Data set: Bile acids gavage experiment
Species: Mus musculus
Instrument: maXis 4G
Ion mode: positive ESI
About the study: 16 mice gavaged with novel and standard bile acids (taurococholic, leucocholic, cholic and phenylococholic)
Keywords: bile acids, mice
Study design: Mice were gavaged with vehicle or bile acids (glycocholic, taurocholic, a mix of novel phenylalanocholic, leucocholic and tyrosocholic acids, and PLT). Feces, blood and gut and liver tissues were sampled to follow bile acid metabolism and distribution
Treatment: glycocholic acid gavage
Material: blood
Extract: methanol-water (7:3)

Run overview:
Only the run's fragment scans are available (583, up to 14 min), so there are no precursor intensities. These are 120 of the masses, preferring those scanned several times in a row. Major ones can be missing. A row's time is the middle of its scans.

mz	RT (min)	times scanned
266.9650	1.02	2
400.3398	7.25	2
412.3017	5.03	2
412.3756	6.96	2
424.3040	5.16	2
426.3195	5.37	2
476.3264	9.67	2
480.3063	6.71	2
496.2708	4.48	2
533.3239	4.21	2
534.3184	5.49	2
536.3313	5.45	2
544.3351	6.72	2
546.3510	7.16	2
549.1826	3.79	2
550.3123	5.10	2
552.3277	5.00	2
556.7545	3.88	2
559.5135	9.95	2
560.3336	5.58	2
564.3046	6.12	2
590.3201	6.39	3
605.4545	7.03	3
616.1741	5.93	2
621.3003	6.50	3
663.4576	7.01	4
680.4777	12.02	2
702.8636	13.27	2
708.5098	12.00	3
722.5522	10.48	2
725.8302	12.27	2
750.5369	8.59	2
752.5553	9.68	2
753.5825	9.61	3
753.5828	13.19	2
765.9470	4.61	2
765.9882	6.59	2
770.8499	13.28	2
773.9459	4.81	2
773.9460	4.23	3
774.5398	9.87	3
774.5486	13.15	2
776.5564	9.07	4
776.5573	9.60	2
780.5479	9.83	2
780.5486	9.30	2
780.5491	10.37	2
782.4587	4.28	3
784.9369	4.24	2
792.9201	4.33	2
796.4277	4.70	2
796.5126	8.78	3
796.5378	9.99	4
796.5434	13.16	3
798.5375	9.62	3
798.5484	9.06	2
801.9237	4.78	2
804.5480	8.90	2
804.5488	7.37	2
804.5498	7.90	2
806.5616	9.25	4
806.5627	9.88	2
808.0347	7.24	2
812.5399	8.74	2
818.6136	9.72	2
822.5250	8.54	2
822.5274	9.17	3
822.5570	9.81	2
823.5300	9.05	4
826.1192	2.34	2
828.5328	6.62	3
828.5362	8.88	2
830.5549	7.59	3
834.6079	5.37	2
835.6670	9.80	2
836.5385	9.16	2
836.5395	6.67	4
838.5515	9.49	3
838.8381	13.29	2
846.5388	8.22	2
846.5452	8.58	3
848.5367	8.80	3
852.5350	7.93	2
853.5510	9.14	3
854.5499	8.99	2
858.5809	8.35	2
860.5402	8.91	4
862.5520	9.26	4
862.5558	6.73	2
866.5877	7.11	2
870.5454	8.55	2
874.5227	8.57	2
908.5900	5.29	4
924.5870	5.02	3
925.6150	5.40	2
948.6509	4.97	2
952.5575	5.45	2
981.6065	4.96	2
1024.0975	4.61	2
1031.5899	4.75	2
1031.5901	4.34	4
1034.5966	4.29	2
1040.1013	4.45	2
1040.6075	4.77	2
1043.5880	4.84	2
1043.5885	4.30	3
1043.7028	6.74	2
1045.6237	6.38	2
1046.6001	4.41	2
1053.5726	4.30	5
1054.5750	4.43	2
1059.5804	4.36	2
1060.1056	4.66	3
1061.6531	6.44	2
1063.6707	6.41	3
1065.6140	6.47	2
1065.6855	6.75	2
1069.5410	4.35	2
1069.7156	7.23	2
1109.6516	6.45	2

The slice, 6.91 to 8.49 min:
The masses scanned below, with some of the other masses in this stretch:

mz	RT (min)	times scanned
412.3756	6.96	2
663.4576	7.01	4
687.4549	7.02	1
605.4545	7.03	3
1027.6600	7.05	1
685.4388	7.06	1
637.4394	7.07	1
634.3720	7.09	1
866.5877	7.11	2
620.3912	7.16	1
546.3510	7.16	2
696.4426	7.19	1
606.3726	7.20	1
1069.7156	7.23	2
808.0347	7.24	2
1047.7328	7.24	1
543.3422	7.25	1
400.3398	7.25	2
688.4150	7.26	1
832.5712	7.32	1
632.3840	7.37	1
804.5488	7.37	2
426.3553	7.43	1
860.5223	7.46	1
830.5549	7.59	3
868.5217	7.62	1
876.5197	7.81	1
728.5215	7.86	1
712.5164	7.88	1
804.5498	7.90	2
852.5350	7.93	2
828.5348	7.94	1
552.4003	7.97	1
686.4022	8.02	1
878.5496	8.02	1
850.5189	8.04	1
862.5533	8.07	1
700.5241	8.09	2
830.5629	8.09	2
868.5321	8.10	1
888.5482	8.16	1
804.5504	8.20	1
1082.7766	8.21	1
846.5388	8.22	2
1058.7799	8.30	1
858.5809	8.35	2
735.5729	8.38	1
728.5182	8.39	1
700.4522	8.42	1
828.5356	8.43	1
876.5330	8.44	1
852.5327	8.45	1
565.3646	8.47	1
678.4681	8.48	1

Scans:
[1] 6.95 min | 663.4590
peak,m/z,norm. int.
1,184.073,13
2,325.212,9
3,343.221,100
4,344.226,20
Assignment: Tentative composition C40H64NaO6+. A better scan would help confirm this. Estimated probability 0.73.
Peak assignments: 325.212 = C20H30NaO2+; 343.221 = C20H32NaO3+

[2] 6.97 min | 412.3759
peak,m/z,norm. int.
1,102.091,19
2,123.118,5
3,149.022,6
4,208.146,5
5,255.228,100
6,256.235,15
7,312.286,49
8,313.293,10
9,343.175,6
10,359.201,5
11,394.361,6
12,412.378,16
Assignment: Ion formula C25H50NO3+; adduct and structure open. A better scan would help confirm this. Some main peaks are unassigned, so the spectrum may be mixed.

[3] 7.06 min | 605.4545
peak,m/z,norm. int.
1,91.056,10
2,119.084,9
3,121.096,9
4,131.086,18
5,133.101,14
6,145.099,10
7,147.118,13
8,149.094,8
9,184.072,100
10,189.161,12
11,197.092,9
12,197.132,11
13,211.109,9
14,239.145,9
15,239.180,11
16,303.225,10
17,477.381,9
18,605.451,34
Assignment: Fragments with one fitting formula: 133.101 C10H13+, 131.086 C10H11+, 121.096 C4H13N2O2+.

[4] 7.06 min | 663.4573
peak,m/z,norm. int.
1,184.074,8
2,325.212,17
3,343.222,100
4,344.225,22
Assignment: Ion formula C40H64NaO6+; adduct and structure open. A better scan would help confirm this. Estimated probability 0.93.
Peak assignments: 325.212 = C20H30NaO2+; 343.222 = C20H32NaO3+

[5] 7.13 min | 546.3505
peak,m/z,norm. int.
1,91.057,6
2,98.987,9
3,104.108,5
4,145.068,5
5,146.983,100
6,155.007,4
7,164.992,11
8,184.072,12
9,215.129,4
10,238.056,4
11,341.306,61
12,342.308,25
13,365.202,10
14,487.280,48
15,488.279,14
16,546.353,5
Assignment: C26H54NNaO7P+; most likely C26H54NO7P as [M+Na]+. No structure assigned. Estimated probability 0.96.
Peak assignments: 104.108 = C5H14NO+; 164.992 = C2H7NaO5P+; 215.129 = C11H19O4+; 341.306 = C21H41O3+; 487.280 = C23H45NaO7P+ (C3H9N lost); 546.353 = C26H54NNaO7P+ precursor

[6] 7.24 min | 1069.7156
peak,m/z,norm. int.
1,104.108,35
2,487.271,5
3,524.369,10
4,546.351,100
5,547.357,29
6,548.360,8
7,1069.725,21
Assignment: Comes out with scan 5, and the two masses fit one molecule, C26H54NO7P, as [M+Na]+ there and [2M+Na]+ here. So this ion is probably C52H108N2NaO14P2+.

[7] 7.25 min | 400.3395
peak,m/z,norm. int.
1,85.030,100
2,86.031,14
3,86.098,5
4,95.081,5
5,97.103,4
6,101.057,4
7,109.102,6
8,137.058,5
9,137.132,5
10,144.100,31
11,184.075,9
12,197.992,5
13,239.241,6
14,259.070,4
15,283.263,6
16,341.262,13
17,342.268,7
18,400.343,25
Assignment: Ion formula C23H46NO4+; adduct and structure open. A better scan would help confirm this. Some main peaks are unassigned, so the spectrum may be mixed.

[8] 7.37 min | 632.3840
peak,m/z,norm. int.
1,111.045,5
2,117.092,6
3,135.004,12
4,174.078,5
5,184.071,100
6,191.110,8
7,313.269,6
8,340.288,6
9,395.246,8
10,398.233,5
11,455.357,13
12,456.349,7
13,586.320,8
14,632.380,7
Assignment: Fragments with one fitting formula: 117.092 C6H13O2+, 111.045 C6H7O2+.

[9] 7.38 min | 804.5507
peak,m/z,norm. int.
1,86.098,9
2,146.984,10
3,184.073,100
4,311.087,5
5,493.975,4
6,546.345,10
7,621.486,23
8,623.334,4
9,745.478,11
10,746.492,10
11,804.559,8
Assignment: Lipid PC 38:7 (C46H78NO8P, [M+H]+); chains and positions are not fixed. Estimated probability 0.92.
Peak assignments: 146.984 = C4H4O4P+; 745.478 = C43H70O8P+ (C3H9N lost); 804.559 = C46H79NO8P+ precursor

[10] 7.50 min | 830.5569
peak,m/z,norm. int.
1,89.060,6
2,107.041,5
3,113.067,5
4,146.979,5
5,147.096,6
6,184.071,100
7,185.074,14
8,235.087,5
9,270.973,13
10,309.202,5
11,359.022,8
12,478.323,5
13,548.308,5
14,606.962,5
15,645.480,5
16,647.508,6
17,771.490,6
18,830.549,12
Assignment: Tentative composition C44H81NO11P+. A better scan would help confirm this.

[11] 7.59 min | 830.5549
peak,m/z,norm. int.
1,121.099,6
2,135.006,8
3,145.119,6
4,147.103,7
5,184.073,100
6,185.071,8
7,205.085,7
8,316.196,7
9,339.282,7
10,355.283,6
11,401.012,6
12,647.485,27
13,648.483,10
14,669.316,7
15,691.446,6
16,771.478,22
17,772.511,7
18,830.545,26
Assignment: Tentative composition C44H81NO11P+. Estimated probability 0.51.
Peak assignments: 205.085 = C12H13O3+; 355.283 = C21H39O4+; 647.485 = C39H67O7+ (C5H14NO4P lost); 648.483 = C38H66NO7+ (C6H15O4P lost); 771.478 = C41H72O11P+ (C3H9N lost); 772.511 = C41H75NO10P+ (C3H6O lost); 830.545 = C44H81NO11P+ precursor

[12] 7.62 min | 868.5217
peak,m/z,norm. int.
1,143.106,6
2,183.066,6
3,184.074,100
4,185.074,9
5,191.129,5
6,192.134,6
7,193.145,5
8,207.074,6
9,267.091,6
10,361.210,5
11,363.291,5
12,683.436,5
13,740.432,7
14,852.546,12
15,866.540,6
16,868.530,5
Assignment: Tentative composition C44H80NNaO12P+. Another ion of the same compound would help confirm this. Estimated probability 0.55.
Peak assignments: 143.106 = C8H15O2+; 183.066 = C9H11O4+; 191.129 = C9H19O4+; 193.145 = C9H21O4+; 207.074 = C6H17NaO4P+; 363.291 = C23H39O3+; 868.530 = C44H80NNaO12P+ precursor

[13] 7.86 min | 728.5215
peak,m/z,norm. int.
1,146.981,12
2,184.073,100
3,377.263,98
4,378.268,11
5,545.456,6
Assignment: Likely the lipid PC 32:3 (C40H74NO8P, [M+H]+).

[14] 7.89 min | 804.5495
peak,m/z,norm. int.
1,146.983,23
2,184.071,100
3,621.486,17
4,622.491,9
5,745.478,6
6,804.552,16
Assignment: Ion formula C46H79NO8P+; adduct and structure open. Estimated probability 0.94. Likely class: Glycerophospholipids.
Peak assignments: 146.983 = C4H4O4P+; 622.491 = C37H69NO4P+ (C9H10O4 lost); 745.478 = C43H70O8P+ (C3H9N lost); 804.552 = C46H79NO8P+ precursor

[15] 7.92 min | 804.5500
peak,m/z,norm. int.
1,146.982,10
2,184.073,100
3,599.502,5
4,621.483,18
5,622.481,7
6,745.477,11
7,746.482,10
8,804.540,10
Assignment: Lipid PC 38:7 (C46H78NO8P, [M+H]+); chains and positions are not fixed. Estimated probability 0.92.
Peak assignments: 599.502 = C39H67O4+; 745.477 = C43H70O8P+ (C3H9N lost)

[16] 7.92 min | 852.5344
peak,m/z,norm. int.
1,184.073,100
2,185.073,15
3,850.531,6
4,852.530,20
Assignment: Tentative composition C46H79NO11P+. Estimated probability 0.81. Likely class: Glycerophospholipids.

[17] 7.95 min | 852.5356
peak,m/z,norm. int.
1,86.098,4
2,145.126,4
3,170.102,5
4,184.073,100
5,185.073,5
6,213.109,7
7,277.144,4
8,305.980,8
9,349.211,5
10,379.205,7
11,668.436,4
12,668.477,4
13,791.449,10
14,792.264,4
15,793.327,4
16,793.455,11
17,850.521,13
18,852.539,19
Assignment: Tentative composition C46H79NO11P+. Estimated probability 0.59.
Ranked candidates for C46H78NO11P [M+H]+: 0.08 CCCCCC=CCC=CCC=CCCCCC(=O)OCC(COP(=O)([O-])OCC[N+](C)(C)C)OC(=O)CCCC=CCC1C(=O)CC(O)C1C=CC(O)CCCCC; 0.92 other
Peak assignments: 277.144 = C16H21O4+; 349.211 = C17H34O5P+; 852.539 = C46H79NO11P+ precursor

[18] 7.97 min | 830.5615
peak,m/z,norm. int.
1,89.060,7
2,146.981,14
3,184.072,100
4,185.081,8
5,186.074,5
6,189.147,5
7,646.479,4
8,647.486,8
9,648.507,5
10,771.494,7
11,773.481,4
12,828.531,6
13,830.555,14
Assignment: Tentative composition C48H81NO8P+. Estimated probability 0.60.
Peak assignments: 185.081 = C9H13O4+; 189.147 = C10H21O3+; 648.507 = C39H71NO4P+ (C9H10O4 lost); 771.494 = C45H72O8P+ (C3H9N lost)

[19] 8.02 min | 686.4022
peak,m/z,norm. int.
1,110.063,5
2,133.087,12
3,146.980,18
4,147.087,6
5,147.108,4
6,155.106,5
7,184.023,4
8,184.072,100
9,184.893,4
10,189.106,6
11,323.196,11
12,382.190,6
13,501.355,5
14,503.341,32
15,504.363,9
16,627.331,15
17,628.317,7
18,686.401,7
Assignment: Tentative composition C33H62NNaO10P+. Another ion of the same compound would help confirm this. Estimated probability 0.64.
Peak assignments: 133.087 = C6H13O3+; 155.106 = C9H15O2+; 184.023 = C7H6NO5+; 627.331 = C30H53NaO10P+ (C3H9N lost); 628.317 = C29H52NNaO10P+ (C4H10 lost); 686.401 = C33H62NNaO10P+ precursor

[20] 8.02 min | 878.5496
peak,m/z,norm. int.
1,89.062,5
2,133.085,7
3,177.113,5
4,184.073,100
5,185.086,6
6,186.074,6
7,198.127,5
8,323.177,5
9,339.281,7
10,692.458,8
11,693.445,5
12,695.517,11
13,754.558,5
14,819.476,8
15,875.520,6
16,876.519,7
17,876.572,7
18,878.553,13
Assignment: Likely the lipid PC 40:8;O3 (C48H80NO11P, [M+H]+). Estimated probability 0.72.
Peak assignments: 198.127 = C14H16N+; 692.458 = C39H67NO7P+ (C9H14O4 lost); 693.445 = C39H66O8P+ (C9H15NO3 lost); 819.476 = C45H72O11P+ (C3H9N lost); 878.553 = C48H81NO11P+ precursor

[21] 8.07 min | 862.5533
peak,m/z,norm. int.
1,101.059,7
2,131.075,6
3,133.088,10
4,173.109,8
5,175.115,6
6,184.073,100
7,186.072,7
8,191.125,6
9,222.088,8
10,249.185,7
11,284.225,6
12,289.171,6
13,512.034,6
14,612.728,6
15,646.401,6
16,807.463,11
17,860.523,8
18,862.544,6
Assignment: Tentative composition C46H82NNaO10P+. Another ion of the same compound would help confirm this. Estimated probability 0.54.
Peak assignments: 101.059 = C5H9O2+; 249.185 = C16H25O2+; 646.401 = C31H62NNaO9P+

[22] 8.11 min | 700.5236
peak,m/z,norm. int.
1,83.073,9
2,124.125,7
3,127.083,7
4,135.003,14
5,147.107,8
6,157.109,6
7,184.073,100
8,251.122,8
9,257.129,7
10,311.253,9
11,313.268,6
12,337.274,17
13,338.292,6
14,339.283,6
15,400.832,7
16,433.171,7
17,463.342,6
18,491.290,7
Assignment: Tentative composition C39H75NO7P+. Estimated probability 0.73. Likely class: Glycerophospholipids.
Peak assignments: 257.129 = C13H22O3P+; 337.274 = C21H37O3+

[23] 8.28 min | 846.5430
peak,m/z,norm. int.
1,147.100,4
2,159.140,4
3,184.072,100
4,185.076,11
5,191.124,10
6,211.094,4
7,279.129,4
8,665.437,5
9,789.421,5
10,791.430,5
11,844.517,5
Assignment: Tentative composition C44H81NO12P+. Estimated probability 0.66.
Peak assignments: 211.094 = C11H15O4+

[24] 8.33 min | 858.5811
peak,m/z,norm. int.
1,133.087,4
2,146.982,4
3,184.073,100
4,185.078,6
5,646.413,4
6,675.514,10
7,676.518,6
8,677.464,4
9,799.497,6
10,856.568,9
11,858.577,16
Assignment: C46H85NO11P+; most likely C46H84NO11P as [M+H]+. No structure assigned. Estimated probability 0.79.

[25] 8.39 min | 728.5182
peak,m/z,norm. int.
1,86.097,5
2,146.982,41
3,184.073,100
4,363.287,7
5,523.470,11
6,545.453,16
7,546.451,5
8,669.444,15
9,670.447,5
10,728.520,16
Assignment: Tentative composition C38H76NNaO8P+. Estimated probability 0.87. Likely class: Glycerophospholipids.
Peak assignments: 86.097 = C5H12N+; 146.982 = C2H5NaO4P+; 546.451 = C32H61NNaO4+ (C6H15O4P lost); 669.444 = C35H67NaO8P+ (C3H9N lost); 728.520 = C38H76NNaO8P+ precursor

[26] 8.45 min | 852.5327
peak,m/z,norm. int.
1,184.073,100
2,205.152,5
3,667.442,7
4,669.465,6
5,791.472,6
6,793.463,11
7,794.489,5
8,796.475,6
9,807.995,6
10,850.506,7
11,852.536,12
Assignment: Tentative composition C46H79NO11P+. A better scan would help confirm this. Estimated probability 0.78.
Peak assignments: 793.463 = C43H70O11P+ (C3H9N lost); 794.489 = C43H73NO10P+ (C3H6O lost); 796.475 = C42H71NO11P+ (C4H8 lost); 852.536 = C46H79NO11P+ precursor

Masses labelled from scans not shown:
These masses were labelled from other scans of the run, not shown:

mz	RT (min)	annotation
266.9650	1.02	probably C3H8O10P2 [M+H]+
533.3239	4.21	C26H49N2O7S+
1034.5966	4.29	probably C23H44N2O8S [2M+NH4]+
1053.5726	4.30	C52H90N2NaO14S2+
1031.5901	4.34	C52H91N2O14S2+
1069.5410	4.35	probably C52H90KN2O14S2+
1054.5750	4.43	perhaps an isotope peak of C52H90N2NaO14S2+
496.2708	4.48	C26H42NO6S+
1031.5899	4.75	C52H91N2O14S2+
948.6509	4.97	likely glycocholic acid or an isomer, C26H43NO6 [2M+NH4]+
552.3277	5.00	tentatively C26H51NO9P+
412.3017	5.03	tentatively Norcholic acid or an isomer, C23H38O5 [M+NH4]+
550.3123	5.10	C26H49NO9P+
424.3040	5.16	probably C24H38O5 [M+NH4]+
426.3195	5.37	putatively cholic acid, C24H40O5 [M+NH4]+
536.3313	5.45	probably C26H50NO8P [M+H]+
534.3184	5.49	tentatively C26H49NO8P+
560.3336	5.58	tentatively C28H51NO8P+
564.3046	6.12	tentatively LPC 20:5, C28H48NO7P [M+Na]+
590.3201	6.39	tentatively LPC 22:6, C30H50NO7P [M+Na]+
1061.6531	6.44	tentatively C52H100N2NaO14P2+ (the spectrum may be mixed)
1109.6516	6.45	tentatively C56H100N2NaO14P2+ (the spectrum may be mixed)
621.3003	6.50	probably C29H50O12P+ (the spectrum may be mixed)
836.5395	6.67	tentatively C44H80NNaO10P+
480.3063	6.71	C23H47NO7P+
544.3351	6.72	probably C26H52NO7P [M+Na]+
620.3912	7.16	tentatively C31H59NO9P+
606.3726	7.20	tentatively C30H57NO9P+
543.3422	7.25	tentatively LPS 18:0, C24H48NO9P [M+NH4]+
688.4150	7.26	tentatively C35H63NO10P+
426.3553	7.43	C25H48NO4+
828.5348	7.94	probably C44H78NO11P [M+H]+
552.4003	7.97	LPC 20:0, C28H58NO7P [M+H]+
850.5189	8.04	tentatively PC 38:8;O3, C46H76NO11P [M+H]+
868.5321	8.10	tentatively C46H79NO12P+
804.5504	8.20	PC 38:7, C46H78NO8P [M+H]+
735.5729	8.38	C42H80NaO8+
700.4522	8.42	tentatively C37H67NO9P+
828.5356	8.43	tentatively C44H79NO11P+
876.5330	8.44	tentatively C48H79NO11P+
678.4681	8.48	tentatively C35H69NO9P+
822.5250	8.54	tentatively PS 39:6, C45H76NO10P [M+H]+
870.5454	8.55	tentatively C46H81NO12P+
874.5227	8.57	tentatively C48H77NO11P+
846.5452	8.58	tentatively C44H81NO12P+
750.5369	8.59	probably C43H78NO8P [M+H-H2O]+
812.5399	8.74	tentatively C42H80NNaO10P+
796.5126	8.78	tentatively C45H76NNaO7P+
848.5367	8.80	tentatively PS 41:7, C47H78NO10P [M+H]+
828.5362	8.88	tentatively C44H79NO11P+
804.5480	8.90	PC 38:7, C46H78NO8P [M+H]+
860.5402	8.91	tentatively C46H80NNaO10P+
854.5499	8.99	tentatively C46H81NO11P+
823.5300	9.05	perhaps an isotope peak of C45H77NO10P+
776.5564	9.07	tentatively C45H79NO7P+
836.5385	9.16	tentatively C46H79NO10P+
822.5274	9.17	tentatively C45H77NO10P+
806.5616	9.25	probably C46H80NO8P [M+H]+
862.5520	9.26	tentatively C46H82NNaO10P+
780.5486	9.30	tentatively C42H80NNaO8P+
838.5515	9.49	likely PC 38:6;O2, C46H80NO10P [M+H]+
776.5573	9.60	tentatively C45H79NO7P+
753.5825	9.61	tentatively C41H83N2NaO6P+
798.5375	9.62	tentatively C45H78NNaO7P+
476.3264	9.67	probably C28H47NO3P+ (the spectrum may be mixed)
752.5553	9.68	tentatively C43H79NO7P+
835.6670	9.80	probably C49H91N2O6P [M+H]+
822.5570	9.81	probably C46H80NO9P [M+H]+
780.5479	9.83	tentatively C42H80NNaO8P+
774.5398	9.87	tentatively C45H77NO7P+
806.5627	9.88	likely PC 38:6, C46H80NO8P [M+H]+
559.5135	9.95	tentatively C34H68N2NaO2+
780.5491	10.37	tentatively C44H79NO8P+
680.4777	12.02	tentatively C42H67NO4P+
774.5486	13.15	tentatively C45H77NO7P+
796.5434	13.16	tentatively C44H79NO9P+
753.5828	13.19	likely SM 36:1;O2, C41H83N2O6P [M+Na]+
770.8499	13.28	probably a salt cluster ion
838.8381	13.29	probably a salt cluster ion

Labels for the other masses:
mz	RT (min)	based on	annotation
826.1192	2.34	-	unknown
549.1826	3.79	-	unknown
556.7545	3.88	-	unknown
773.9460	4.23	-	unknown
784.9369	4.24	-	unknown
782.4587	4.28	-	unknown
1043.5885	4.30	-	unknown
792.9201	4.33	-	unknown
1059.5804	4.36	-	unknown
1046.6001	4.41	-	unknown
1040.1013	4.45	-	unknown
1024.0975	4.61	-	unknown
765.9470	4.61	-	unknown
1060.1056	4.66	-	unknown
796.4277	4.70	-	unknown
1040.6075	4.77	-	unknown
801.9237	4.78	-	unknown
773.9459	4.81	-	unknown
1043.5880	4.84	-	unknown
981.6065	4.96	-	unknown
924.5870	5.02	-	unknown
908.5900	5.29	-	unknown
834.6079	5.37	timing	probably [2M+NH4]+ of the molecule that gives 426.3195 (putatively cholic acid)
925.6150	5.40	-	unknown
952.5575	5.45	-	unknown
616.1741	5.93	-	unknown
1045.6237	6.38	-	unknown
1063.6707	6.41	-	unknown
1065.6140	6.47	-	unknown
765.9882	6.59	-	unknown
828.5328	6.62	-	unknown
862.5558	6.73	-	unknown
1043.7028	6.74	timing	probably [2M+H]+ of the molecule that gives 544.3351 (C26H52NO7P)
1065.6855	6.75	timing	probably [2M+Na]+ of the molecule that gives 544.3351 (C26H52NO7P)
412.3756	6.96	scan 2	probably C25H50NO3+ (the spectrum may be mixed)
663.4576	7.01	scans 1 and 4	tentatively C40H64NaO6+
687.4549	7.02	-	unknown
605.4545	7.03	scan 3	unknown
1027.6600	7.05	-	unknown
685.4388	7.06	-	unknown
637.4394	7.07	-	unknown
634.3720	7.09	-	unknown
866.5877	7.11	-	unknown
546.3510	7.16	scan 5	probably C26H54NO7P [M+Na]+
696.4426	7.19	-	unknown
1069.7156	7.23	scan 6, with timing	probably [2M+Na]+ of the molecule that gives 546.3510 (C26H54NO7P)
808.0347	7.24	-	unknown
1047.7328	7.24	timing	probably [2M+H]+ of the molecule that gives 546.3510 (C26H54NO7P)
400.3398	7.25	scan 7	probably C23H46NO4+ (the spectrum may be mixed)
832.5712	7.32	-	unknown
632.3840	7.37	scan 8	unknown
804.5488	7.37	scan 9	PC 38:7, C46H78NO8P [M+H]+
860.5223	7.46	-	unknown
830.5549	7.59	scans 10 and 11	tentatively C44H81NO11P+
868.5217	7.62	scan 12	tentatively C44H80NNaO12P+
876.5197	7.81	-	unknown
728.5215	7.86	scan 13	likely PC 32:3, C40H74NO8P [M+H]+
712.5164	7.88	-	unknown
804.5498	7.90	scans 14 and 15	PC 38:7, C46H78NO8P [M+H]+
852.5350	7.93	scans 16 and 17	tentatively C46H79NO11P+
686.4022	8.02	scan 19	tentatively C33H62NNaO10P+
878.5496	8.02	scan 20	likely PC 40:8;O3, C48H80NO11P [M+H]+
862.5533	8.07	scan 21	tentatively C46H82NNaO10P+
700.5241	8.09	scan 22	tentatively C39H75NO7P+
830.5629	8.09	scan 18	tentatively C48H81NO8P+
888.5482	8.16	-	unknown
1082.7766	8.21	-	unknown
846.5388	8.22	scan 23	tentatively C44H81NO12P+
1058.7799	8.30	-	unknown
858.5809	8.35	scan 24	probably C46H84NO11P [M+H]+
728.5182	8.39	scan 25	tentatively C38H76NNaO8P+
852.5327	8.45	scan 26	tentatively C46H79NO11P+
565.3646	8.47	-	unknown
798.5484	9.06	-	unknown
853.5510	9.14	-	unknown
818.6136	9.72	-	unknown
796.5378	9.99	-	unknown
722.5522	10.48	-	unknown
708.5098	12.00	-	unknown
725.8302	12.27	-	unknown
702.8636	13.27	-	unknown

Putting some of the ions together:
- At 5.37 min, 2 masses probably come from one molecule, putatively cholic acid (C24H40O5): 426.3195 [M+NH4]+ and 834.6079 [2M+NH4]+.
- At 6.72 min, 3 masses probably come from one molecule, C26H52NO7P: 544.3351 [M+Na]+, 1043.7028 [2M+H]+ and 1065.6855 [2M+Na]+.
- At 7.16 min, 3 masses probably come from one molecule, C26H54NO7P: 546.3510 [M+Na]+, 1047.7328 [2M+H]+ and 1069.7156 [2M+Na]+.